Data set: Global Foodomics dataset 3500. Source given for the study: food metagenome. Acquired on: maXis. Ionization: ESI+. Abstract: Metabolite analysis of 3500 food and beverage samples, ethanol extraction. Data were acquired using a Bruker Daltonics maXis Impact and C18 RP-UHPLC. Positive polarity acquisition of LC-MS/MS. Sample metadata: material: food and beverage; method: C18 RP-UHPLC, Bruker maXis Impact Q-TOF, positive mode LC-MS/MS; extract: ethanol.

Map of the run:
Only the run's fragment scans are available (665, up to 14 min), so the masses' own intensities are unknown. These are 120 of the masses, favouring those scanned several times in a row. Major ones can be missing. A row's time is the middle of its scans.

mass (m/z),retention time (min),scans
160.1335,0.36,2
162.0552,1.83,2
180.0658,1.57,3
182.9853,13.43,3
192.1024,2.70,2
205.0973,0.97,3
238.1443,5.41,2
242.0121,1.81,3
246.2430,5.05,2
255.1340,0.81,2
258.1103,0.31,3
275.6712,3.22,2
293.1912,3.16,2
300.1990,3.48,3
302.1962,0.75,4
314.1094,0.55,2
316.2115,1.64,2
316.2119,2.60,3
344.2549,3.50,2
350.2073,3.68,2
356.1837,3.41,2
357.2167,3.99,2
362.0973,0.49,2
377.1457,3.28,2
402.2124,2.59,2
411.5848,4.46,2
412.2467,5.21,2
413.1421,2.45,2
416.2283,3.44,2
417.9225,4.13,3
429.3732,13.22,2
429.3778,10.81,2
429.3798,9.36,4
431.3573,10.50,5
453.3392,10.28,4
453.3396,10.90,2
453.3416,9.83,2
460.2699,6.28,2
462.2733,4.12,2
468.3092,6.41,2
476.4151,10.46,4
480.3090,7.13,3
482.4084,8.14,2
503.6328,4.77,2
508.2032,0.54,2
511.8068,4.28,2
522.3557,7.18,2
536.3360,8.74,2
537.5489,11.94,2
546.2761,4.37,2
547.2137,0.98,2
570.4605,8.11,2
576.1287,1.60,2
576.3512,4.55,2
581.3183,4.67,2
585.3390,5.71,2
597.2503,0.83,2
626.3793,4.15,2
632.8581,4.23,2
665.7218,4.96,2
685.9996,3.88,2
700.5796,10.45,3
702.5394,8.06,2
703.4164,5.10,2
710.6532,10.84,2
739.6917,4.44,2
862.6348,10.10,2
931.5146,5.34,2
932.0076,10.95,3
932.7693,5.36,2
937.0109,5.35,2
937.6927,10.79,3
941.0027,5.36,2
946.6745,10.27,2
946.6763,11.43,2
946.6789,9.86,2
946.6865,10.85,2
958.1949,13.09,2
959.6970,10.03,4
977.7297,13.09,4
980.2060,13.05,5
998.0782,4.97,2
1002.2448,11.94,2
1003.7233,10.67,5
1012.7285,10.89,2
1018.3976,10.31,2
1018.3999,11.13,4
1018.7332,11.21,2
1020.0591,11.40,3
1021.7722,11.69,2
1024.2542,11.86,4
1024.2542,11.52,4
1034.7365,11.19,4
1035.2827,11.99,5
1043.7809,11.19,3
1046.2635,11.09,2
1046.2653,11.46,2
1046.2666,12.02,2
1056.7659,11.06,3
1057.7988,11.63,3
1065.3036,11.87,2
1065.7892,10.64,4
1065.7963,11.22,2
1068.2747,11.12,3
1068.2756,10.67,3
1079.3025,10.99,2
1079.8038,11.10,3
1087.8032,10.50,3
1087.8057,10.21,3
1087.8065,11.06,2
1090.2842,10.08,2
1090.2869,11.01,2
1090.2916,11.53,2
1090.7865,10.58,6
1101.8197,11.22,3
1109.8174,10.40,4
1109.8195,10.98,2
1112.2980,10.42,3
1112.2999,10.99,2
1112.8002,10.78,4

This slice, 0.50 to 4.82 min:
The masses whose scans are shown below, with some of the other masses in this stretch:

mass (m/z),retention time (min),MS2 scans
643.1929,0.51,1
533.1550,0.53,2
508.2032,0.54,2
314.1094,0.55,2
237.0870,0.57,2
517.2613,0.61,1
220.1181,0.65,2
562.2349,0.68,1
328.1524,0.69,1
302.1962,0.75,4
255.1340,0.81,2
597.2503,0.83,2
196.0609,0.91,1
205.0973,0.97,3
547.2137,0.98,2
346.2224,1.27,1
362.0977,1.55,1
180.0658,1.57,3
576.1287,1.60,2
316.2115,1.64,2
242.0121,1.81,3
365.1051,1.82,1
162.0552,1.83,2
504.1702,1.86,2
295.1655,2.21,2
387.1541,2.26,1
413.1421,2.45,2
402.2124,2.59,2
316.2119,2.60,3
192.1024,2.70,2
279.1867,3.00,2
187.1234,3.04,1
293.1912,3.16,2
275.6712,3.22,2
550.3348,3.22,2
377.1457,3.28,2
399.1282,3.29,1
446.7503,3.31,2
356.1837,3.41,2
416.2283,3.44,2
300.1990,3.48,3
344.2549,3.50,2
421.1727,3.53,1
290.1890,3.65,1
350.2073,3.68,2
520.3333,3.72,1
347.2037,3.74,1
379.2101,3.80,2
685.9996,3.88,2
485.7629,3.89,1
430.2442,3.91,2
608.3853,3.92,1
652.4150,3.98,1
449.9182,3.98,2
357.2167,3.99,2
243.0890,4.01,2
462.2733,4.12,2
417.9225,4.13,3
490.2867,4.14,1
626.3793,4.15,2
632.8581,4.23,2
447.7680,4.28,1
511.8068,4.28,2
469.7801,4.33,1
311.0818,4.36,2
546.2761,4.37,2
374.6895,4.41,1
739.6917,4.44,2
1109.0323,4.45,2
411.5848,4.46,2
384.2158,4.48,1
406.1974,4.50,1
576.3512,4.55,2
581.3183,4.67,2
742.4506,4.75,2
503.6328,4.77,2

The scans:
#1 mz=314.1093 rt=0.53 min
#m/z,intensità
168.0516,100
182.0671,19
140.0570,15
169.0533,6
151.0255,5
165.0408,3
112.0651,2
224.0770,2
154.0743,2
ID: C11H16N5O6+; most likely C11H15N5O6 as [M+H]+. No structure assigned. Class: Purine nucleosides.
Structure candidates for C11H15N5O6 [M+H]+, most likely first: CC1(O)C(O)C(CO)OC1n1c(=O)[nH]c2c(=O)[nH]c(N)nc21, p=0.11 | COC1C(O)C(CO)OC1n1c(=O)[nH]c2c(=O)[nH]c(N)nc21, p=0.04 | COCC1OC(n2c(=O)[nH]c3c(=O)[nH]c(N)nc32)C(O)C1O, p=0.04 | something else, p=0.81
Assigned peaks: 168.0516 C5H6N5O2+ loss of C6H10O4 | 151.0255 C5H3N4O2+ loss of C6H13NO4

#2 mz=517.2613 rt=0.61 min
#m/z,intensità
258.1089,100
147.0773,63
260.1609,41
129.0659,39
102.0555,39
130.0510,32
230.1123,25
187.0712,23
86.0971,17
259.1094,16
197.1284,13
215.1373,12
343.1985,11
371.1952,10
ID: Low-mass fragments fit 147.0773 C5H11N2O3+, 130.0510 C5H8NO3+, 129.0659 C5H9N2O2+, 102.0555 C4H8NO2+, 86.0971 C5H12N+.

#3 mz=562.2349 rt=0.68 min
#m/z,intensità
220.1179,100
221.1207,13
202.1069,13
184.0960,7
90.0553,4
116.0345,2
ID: Best ion formula, uncertain: C21H40NO16+. Class: Fatty Acyls.
Assigned peaks: 220.1179 C9H18NO5+

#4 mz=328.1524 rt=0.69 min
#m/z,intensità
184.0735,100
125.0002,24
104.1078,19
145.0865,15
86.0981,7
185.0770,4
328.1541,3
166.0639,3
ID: C12H27NO7P+; most likely C12H26NO7P as [M+H]+. No structure assigned. Class: Glycerophospholipids.
Assigned peaks: 328.1541 C12H27NO7P+ (precursor) | 184.0735 C5H15NO4P+ loss of C7H12O3 | 145.0865 C7H13O3+ loss of C5H14NO4P | 125.0002 C2H6O4P+ | 104.1078 C5H14NO+

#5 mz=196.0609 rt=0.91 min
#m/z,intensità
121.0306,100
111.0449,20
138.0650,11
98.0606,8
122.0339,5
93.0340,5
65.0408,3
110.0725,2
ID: Best ion formula, uncertain: C9H10NO4+. The call may need more than this one scan. Some main peaks are unassigned, so the spectrum may be mixed.

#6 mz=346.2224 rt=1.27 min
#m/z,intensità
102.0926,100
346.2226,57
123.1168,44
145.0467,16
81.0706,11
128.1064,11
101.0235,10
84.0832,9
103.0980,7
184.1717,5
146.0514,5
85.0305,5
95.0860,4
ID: Best ion formula, uncertain: C17H32NO6+. The call may need more than this one scan.
Structure candidates for C17H31NO6 [M+H]+, most likely first: CC1(C)CC(O)CC(C)(C)N1CCOC(=O)CCC(=O)OCCO (in silico), p=0.12 | COC(=O)CC(OCCN1C(C)(C)CC(O)CC1(C)C)C(=O)OC, p=0.04 | something else, p=0.84
Assigned peaks: 346.2226 C17H32NO6+ (precursor) | 123.1168 C9H15+ | 102.0926 C5H12NO+ | 101.0235 C4H5O3+ | 81.0706 C6H9+

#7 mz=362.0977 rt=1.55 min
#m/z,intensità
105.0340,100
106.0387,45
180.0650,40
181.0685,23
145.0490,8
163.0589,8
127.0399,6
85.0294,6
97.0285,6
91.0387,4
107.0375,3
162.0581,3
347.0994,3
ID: Low-mass fragments fit 127.0399 C6H7O3+, 85.0294 C4H5O2+.

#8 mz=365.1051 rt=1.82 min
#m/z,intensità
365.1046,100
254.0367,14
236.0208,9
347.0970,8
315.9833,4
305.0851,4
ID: Best ion formula, uncertain: C21H18ClN2O2+.
Assigned peaks: 365.1046 C21H18ClN2O2+ (precursor) | 347.0970 C21H16ClN2O+ loss of H2O | 305.0851 C19H14ClN2+ loss of C2H4O2 | 254.0367 C15H9ClNO+ loss of C6H9NO

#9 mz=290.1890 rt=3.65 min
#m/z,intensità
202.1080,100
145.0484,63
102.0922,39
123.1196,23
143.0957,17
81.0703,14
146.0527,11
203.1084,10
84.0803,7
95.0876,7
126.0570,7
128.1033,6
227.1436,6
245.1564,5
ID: Low-mass fragments fit 102.0922 C5H12NO+, 81.0703 C6H9+.

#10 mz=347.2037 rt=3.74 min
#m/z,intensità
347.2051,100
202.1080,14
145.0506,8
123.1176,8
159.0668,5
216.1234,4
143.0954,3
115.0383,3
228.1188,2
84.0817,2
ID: Low-mass fragments fit 123.1176 C9H15+, 84.0817 C5H10N+.

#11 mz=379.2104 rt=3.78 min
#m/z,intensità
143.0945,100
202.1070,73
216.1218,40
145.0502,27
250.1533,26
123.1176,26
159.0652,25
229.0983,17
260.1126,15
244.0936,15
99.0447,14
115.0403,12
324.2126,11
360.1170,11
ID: Low-mass fragments fit 145.0502 C6H9O4+, 123.1176 C9H15+, 99.0447 C5H7O2+.

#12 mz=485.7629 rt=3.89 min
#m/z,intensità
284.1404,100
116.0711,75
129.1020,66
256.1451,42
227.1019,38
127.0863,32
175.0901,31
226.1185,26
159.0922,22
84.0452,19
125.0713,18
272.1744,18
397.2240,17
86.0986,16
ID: Low-mass fragments fit 159.0922 C10H11N2+, 125.0713 C6H9N2O+, 116.0711 C5H10NO2+, 84.0452 C4H6NO+.

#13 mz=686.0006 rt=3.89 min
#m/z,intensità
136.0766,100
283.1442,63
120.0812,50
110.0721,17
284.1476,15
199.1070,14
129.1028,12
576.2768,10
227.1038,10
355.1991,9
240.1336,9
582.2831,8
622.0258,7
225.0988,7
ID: Low-mass fragments fit 136.0766 C8H10NO+, 129.1028 C6H13N2O+, 120.0812 C8H10N+.

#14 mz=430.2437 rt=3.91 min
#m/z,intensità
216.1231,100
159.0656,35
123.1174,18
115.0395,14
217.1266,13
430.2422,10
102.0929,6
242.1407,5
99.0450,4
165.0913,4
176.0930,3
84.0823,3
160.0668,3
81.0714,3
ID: [M+H]+ of C21H35NO8, probably COC(=O)CCC(=O)OCCN1C(C)(C)CC(OC(=O)CCC(=O)OC)CC1(C)C. Class: Carboxylic acids and derivatives.
Structure candidates for C21H35NO8 [M+H]+, most likely first: COC(=O)CCC(=O)OCCN1C(C)(C)CC(OC(=O)CCC(=O)OC)CC1(C)C, p=0.78 | something else, p=0.22
Assigned peaks: 430.2422 C21H36NO8+ (precursor) | 242.1407 C12H20NO4+ loss of C9H16O4 | 216.1231 C10H18NO4+ | 165.0913 C10H13O2+ | 159.0656 C7H11O4+ from *CCOC(=O)CCC(=O)OC | 123.1174 C9H15+ | 115.0395 C5H7O3+ from *C(=O)CCC(=O)OC | 99.0450 C5H7O2+

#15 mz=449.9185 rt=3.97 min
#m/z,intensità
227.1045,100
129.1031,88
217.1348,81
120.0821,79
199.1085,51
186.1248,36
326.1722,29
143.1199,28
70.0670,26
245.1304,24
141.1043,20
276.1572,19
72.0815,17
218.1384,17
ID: Low-mass fragments fit 129.1031 C6H13N2O+, 72.0815 C4H10N+.

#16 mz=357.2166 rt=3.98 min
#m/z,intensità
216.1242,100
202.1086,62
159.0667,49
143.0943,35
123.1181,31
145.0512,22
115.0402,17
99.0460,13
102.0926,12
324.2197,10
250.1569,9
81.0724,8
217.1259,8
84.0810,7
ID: Likely magnesium adduct ion: MgC17H34N2O2Cl+.

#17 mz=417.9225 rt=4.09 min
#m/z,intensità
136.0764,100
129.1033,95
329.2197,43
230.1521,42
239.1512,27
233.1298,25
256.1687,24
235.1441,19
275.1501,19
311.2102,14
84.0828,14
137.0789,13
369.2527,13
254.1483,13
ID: Low-mass fragments fit 136.0764 C8H10NO+, 129.1033 C6H13N2O+.

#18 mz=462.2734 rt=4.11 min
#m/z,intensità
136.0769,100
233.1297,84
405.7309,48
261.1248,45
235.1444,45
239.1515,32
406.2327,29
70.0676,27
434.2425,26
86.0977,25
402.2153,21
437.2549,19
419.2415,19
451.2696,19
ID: Mass differences fit C2H4 to 434.2425. Low-mass fragments fit 136.0769 C8H10NO+.

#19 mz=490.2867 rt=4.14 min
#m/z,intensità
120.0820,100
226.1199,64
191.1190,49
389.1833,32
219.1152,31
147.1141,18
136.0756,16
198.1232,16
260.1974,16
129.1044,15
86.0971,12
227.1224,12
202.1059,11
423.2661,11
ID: Best ion formula, uncertain: C21H40N5O8+. The call may need more than this one scan.
Assigned peaks: 260.1974 C12H26N3O3+ | 226.1199 C10H16N3O3+ | 191.1190 C11H15N2O+ | 147.1141 C6H15N2O2+ | 136.0756 C8H10NO+ | 120.0820 C8H10N+ | 86.0971 C5H12N+

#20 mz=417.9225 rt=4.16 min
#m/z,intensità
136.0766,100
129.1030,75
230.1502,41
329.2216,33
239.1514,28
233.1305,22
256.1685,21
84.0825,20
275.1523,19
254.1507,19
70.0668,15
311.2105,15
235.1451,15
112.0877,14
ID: Low-mass fragments fit 136.0766 C8H10NO+, 129.1030 C6H13N2O+.

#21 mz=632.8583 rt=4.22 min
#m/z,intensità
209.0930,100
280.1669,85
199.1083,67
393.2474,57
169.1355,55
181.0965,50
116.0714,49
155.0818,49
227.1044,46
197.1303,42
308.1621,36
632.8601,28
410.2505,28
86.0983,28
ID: Low-mass fragments fit 116.0714 C5H10NO2+.

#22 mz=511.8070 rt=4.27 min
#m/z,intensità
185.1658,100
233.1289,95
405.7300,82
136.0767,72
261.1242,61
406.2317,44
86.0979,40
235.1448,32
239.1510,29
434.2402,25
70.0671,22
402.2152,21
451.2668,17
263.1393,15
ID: Low-mass fragments fit 136.0767 C8H10NO+.

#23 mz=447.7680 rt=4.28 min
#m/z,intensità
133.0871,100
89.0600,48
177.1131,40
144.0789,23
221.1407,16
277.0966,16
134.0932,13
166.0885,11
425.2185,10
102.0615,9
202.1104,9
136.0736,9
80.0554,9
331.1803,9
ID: Low-mass fragments fit 133.0871 C6H13O3+, 89.0600 C4H9O2+.

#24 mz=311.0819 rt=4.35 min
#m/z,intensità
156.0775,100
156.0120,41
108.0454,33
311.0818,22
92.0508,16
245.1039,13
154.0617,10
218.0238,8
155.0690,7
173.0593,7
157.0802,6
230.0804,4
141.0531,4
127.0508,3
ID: [M+H]+ of C12H14N4O4S, probably Sulfadimethoxine, COc1cc(NS(=O)(=O)c2ccc(N)cc2)nc(OC)n1. Class: Benzene and substituted derivatives.
Structure candidates for C12H14N4O4S [M+H]+, most likely first: Sulfadimethoxine, COc1cc(NS(=O)(=O)c2ccc(N)cc2)nc(OC)n1, p=0.79 | sulphamoprine, COc1cc(OC)nc(NS(=O)(=O)c2ccc(N)cc2)n1, p=0.09 | Sulfadoxine, COc1ncnc(NS(=O)(=O)c2ccc(N)cc2)c1OC, p=0.05 | something else, p=0.07
Assigned peaks: 311.0818 C12H15N4O4S+ (precursor) | 245.1039 C12H13N4O2+ loss of H2O2S | 218.0238 C6H8N3O4S+ from *S(=O)(=O)Nc1cc(OC)nc(OC)n1 | 156.0775 C6H10N3O2+ from *Nc1cc(OC)nc(OC)n1 | 156.0120 C6H6NO2S+ from *S(=O)(=O)c1ccc(N)cc1 | 154.0617 C6H8N3O2+ from *Nc1cc(OC)nc(OC)n1 | 108.0454 C6H6NO+ | 92.0508 C6H6N+ from *c1ccc(N)cc1

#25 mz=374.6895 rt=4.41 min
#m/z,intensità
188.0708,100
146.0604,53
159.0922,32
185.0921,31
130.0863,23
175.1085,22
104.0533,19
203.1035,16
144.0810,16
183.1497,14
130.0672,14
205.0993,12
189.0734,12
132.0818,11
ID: Low-mass fragments fit 159.0922 C10H11N2+, 144.0810 C10H10N+, 132.0818 C9H10N+.

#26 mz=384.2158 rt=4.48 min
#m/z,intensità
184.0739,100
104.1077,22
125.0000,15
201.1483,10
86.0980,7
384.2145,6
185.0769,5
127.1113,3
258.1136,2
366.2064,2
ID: A weak lead: LPC 8:0, C16H34NO7P, [M+H]+.
Assigned peaks: 384.2145 C16H35NO7P+ (precursor) | 201.1483 C11H21O3+ loss of C5H14NO4P | 184.0739 C5H15NO4P+ | 125.0000 C2H6O4P+ | 104.1077 C5H14NO+

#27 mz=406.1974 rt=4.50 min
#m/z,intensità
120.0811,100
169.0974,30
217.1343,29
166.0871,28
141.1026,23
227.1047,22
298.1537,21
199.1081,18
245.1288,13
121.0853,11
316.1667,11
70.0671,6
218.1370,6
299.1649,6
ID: Elutes with scan 26, and together they fit one molecule, C16H34NO7P, as [M+H]+ there and [M+Na]+ here. A weak lead: LPC 8:0, C16H34NO7P, [M+Na]+. This ion alone may not settle the call.
Assigned peaks: 316.1667 C13H28NNaO4P+ loss of C3H6O3 | 245.1288 C10H23NaO3P+ loss of C6H11NO4 | 166.0871 C9H12NO2+ | 120.0811 C8H10N+

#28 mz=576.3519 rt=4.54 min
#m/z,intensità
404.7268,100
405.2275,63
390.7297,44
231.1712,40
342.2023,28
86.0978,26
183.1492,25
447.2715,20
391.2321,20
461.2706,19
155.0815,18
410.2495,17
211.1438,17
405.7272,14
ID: Best ion formula, uncertain: C28H46N7O6+. The call may need more than this one scan.
Assigned peaks: 447.2715 C22H35N6O4+ loss of C6H11NO2 | 410.2495 C27H30N4+• | 391.2321 C15H31N6O6+ loss of C13H15N | 231.1712 C11H23N2O3+ | 211.1438 C9H17N5O+• | 183.1492 C10H19N2O+ | 155.0815 C7H11N2O2+

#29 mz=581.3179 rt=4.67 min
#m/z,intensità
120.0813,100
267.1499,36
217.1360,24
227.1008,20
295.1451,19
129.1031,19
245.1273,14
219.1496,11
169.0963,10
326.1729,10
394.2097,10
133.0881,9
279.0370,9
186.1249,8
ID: Low-mass fragments fit 129.1031 C6H13N2O+, 120.0813 C8H10N+.

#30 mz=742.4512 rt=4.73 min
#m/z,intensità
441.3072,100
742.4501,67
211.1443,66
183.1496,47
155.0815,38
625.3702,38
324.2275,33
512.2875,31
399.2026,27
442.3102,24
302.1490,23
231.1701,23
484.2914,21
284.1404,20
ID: Tentatively CCC(C)C(NC(=O)C(NC(=O)C1CCCN1C(=O)C(Cc1ccccc1)NC(=O)C1CCCN1C(=O)CN)C(C)CC)C(=O)NC(C(=O)O)C(C)C or a related isomer (C38H59N7O8, [M+H]+). Class: Polypeptides.
Structure candidates for C38H59N7O8 [M+H]+, most likely first: CCC(C)C(NC(=O)C(NC(=O)C1CCCN1C(=O)C(Cc1ccccc1)NC(=O)C1CCCN1C(=O)CN)C(C)CC)C(=O)NC(C(=O)O)C(C)C, p=0.42 | CCC(C)C(NC(=O)C1CCCN1C(=O)C(Cc1ccccc1)NC(=O)C1CCCN1C(=O)CN)C(=O)NC(CC(C)C)C(=O)NC(C(=O)O)C(C)C, p=0.12 | something else, p=0.46
Assigned peaks: 742.4501 C38H60N7O8+ (precursor) | 625.3702 C33H49N6O6+ loss of C5H11NO2 | 512.2875 C27H38N5O5+ | 284.1404 C16H18N3O2+ | 211.1443 C11H19N2O2+ | 183.1496 C10H19N2O+ | 155.0815 C7H11N2O2+

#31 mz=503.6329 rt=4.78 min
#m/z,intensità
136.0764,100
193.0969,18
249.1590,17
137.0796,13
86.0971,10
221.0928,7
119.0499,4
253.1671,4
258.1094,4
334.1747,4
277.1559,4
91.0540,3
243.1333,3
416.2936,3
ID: Low-mass fragments fit 136.0764 C8H10NO+, 86.0971 C5H12N+.

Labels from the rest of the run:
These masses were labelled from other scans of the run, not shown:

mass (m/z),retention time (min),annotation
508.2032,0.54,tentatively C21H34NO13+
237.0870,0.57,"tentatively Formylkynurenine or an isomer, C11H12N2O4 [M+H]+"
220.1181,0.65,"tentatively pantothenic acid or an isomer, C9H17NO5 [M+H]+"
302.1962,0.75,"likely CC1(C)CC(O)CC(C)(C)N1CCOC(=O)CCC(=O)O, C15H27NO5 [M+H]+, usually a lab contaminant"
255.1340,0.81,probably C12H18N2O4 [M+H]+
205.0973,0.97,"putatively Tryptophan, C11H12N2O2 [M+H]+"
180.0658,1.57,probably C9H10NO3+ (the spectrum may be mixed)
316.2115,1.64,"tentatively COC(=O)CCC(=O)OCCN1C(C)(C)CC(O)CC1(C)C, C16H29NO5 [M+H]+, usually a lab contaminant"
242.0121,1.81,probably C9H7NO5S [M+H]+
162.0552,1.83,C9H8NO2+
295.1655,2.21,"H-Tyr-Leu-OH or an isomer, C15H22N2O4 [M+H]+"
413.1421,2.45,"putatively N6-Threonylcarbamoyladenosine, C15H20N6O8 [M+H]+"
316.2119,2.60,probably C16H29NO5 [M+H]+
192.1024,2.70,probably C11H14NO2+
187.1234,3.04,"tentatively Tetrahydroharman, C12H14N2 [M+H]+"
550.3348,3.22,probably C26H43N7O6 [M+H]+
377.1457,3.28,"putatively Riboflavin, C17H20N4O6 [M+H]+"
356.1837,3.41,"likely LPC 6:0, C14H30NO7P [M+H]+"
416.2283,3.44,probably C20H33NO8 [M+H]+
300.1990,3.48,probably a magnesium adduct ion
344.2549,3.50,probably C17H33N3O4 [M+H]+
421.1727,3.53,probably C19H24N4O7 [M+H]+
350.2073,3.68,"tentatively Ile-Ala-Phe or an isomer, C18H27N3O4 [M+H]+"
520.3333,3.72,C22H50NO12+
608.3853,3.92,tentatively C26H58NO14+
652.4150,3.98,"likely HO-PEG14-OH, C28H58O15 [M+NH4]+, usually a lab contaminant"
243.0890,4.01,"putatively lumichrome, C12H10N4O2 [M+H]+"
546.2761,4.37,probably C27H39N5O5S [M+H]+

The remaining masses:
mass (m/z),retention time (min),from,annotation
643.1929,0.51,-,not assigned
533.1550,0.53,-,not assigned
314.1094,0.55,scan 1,probably C11H15N5O6 [M+H]+
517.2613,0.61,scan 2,not assigned
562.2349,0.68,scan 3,tentatively C21H40NO16+
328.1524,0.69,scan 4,probably C12H26NO7P [M+H]+
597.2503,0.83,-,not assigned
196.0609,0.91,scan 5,tentatively C9H10NO4+ (the spectrum may be mixed)
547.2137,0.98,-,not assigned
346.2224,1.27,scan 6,tentatively C17H32NO6+
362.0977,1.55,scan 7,not assigned
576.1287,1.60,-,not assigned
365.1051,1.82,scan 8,tentatively C21H18ClN2O2+
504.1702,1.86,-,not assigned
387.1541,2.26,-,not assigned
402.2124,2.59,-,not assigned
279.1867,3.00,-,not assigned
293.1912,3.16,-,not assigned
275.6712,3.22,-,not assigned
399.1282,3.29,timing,probably [M+Na]+ of the molecule that gives 377.1457 (putatively Riboflavin)
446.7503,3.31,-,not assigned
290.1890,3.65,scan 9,not assigned
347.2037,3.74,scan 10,not assigned
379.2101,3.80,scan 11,not assigned
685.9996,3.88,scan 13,not assigned
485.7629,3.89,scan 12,not assigned
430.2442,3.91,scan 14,"likely COC(=O)CCC(=O)OCCN1C(C)(C)CC(OC(=O)CCC(=O)OC)CC1(C)C, C21H35NO8 [M+H]+, usually a lab contaminant"
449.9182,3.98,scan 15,not assigned
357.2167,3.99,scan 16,probably a magnesium adduct ion
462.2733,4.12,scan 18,not assigned
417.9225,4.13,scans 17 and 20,not assigned
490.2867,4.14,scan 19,tentatively C21H40N5O8+
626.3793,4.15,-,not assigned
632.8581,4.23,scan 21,not assigned
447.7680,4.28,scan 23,not assigned
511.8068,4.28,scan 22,not assigned
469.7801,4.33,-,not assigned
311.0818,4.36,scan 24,"likely Sulfadimethoxine, C12H14N4O4S [M+H]+, often an added standard"
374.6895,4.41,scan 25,not assigned
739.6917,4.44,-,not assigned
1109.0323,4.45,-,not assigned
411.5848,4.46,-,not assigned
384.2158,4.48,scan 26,"tentatively LPC 8:0, C16H34NO7P [M+H]+"
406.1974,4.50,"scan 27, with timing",probably [M+Na]+ of the molecule that gives 384.2158 (tentatively LPC 8:0)
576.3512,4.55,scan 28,tentatively C28H46N7O6+
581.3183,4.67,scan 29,not assigned
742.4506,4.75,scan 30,"tentatively CCC(C)C(NC(=O)C(NC(=O)C1CCCN1C(=O)C(Cc1ccccc1)NC(=O)C1CCCN1C(=O)CN)C(C)CC)C(=O)NC(C(=O)O)C(C)C or an isomer, C38H59N7O8 [M+H]+"
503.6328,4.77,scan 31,not assigned

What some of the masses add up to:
- At 3.28 min, 2 masses probably come from one molecule, putatively Riboflavin (C17H20N4O6): 377.1457 [M+H]+ and 399.1282 [M+Na]+.
- At 4.48 min, 2 masses probably come from one molecule, tentatively LPC 8:0 (C16H34NO7P): 384.2158 [M+H]+ and 406.1974 [M+Na]+.